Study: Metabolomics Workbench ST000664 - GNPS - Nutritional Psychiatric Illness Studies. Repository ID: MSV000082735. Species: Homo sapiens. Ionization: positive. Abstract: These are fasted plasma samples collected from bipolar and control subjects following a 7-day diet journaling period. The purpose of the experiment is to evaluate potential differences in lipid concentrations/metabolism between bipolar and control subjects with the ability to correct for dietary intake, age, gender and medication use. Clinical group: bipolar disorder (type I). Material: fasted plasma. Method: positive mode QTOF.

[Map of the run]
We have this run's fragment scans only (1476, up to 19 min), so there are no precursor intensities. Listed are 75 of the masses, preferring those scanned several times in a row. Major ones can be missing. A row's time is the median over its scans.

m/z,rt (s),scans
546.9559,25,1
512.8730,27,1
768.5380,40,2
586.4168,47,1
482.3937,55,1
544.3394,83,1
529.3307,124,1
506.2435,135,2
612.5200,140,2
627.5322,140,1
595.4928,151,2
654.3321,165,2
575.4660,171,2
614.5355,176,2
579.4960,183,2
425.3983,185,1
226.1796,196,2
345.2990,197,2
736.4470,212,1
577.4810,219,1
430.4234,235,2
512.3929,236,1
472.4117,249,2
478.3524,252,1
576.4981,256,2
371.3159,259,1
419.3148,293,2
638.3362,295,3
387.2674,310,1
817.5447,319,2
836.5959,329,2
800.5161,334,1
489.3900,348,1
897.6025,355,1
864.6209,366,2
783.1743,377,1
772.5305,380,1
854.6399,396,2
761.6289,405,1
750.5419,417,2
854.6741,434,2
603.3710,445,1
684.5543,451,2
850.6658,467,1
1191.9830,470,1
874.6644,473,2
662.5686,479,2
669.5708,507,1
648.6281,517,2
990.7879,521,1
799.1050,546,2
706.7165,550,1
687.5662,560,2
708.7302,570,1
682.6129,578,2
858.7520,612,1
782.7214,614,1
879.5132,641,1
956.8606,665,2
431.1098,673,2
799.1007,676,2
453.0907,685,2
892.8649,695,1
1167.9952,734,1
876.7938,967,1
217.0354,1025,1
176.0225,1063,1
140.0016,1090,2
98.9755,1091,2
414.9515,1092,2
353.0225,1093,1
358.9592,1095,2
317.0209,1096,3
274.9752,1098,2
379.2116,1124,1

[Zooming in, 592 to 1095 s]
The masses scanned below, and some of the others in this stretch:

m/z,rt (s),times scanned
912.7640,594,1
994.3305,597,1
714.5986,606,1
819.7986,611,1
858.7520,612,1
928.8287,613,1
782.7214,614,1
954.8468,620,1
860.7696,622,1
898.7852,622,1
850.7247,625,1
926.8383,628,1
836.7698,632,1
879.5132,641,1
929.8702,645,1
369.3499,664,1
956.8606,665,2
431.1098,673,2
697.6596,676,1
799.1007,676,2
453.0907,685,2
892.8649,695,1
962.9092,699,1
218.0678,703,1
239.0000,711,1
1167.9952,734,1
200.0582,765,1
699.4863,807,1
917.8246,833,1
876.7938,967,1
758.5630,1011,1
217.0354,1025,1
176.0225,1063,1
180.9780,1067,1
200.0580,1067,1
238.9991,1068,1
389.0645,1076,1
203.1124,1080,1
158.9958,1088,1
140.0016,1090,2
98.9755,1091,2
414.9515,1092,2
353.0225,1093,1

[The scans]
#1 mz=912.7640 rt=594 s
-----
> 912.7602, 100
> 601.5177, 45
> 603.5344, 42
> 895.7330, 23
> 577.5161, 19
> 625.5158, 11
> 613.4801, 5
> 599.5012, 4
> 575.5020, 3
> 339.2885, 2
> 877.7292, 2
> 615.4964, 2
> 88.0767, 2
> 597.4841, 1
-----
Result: Tentative composition C57H102NO7+.
Peak assignments: m/z 339.2885 C21H39O3+ | m/z 575.5020 C37H67O4+ | m/z 599.5012 C39H67O4+ | m/z 601.5177 C39H69O4+ | m/z 603.5344 C39H71O4+ | m/z 613.4801 C39H65O5+ | m/z 877.7292 C57H97O6+ | m/z 912.7602 precursor

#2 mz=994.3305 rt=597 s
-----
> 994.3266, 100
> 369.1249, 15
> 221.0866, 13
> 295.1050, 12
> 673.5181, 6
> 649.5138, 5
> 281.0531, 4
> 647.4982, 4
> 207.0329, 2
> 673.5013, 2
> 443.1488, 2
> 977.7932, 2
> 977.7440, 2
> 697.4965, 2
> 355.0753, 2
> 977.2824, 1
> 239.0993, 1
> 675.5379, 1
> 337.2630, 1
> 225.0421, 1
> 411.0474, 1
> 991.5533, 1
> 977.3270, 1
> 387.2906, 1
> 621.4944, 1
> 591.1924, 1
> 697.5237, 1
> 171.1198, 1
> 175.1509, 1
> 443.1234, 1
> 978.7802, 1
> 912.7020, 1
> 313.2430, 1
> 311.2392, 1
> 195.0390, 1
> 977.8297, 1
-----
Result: Reads as siloxane background ion. A better scan would help confirm this.

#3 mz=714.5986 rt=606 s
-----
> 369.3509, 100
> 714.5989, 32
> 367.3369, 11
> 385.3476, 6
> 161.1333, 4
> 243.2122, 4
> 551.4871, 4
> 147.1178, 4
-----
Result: Tentative formulas, best first: C40H80N3O7+ 0.14.

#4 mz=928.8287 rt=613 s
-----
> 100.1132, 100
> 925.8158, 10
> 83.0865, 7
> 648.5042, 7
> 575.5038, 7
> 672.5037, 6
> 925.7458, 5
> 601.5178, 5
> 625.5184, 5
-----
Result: Tentative composition C59H110NO6+.
Peak assignments: m/z 83.0865 C6H11+ | m/z 575.5038 C37H67O4+ | m/z 601.5178 C39H69O4+

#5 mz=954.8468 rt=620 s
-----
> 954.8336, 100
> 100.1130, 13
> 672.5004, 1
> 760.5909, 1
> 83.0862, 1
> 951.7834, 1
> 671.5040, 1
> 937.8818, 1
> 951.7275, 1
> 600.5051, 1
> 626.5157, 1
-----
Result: By mass alone: 100.1130 C6H14N+, 83.0862 C6H11+.

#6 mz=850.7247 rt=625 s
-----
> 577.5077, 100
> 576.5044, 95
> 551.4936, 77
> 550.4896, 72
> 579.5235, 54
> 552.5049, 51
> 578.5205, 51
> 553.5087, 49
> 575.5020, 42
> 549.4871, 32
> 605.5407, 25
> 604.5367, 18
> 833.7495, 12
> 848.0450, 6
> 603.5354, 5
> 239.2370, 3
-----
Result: Tentative composition C55H96NO5+.
Peak assignments: m/z 549.4871 C35H65O4+ | m/z 575.5020 C37H67O4+ | m/z 577.5077 C36H67NO4+• | m/z 603.5354 C39H71O4+ | m/z 605.5407 C38H71NO4+•

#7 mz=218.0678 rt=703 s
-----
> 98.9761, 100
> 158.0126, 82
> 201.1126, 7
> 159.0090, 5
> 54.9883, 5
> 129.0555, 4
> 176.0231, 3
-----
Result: Probably not a sample metabolite as such: calcium adduct ion, CaC7H16NO4+.

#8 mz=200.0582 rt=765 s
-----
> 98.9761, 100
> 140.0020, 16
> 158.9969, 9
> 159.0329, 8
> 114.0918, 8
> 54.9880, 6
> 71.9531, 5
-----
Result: Probably not a sample metabolite as such: calcium adduct ion, CaC7H14NO3+.

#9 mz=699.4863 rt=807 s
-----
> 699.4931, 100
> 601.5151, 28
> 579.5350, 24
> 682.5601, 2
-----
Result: Ion C37H73NaO8P+, likely [M+Na]+ of C37H73O8P; structure open. Class: Glycerophospholipids.
Peak assignments: m/z 579.5350 C35H72NaO4+ | m/z 601.5151 C37H70NaO4+ | m/z 699.4931 precursor

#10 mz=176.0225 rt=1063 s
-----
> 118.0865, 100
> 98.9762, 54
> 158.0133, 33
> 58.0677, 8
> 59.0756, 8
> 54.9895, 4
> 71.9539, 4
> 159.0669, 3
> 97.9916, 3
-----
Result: Mass differences fit H2O to 158.0133.

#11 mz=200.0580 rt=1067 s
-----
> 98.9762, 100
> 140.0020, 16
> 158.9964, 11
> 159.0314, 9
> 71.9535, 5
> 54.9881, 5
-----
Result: Probably not a sample metabolite as such: calcium adduct ion, CaC7H14NO3+.

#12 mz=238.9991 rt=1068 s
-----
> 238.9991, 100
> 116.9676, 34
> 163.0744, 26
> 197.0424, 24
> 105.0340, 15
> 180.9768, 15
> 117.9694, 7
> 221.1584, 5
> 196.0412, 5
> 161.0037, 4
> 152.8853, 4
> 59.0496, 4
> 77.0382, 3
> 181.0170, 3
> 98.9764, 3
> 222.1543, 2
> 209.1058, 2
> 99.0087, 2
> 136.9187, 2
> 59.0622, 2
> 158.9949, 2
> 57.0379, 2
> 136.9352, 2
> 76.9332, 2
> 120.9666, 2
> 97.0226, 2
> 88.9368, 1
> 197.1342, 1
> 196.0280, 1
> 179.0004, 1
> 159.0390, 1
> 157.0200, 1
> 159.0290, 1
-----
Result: By mass alone: 99.0087 C4H3O3+, 77.0382 C6H5+, 59.0496 C3H7O+.

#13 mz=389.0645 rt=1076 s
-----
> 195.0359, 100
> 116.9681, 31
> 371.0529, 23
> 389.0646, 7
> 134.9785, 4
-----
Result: Possibly a dimer of the ion at 195.0359.

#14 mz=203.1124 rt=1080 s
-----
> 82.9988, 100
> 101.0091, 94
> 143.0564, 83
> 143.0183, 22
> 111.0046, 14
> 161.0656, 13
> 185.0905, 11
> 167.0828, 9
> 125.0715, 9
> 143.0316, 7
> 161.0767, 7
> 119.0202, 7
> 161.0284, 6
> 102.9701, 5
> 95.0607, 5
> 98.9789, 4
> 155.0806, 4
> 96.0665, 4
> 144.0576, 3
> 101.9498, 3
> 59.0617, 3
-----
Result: Mass differences fit C3H6 to 161.0656. By mass alone: 95.0607 C5H7N2+.

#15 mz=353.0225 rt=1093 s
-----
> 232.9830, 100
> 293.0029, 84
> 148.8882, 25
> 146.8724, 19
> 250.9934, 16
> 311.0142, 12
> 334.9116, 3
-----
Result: Mass differences fit C2H2O to 311.0142, C2H4O2 to 293.0029.

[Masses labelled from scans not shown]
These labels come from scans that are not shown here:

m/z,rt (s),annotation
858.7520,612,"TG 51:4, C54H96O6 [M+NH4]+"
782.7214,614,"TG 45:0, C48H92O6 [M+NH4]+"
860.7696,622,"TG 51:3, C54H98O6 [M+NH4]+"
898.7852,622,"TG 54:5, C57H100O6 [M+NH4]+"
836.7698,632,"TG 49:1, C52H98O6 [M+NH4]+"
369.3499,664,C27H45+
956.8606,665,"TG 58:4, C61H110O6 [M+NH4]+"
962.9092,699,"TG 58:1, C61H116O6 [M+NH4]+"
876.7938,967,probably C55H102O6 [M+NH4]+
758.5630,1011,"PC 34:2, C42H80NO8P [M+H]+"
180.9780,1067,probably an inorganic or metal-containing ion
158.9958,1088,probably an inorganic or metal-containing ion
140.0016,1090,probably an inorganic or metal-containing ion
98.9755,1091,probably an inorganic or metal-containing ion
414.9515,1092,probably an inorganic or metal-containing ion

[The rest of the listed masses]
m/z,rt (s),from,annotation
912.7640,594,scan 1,tentatively C57H102NO7+
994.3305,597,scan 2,probably a siloxane background ion
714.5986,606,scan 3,no label
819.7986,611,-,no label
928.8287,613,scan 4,tentatively C59H110NO6+
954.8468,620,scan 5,no label
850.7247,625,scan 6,tentatively C55H96NO5+
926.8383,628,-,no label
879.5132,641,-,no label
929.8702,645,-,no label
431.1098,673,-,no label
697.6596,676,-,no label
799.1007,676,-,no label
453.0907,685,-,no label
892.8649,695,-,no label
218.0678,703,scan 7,probably a calcium adduct ion
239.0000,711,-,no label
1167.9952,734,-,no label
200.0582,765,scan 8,probably a calcium adduct ion
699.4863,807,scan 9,probably C37H73O8P [M+Na]+
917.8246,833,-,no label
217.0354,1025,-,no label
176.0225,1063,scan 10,no label
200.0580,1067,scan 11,probably a calcium adduct ion
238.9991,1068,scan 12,no label
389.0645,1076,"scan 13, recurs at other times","no label (perhaps background, or a peak's tail)"
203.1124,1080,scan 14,no label
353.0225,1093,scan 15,no label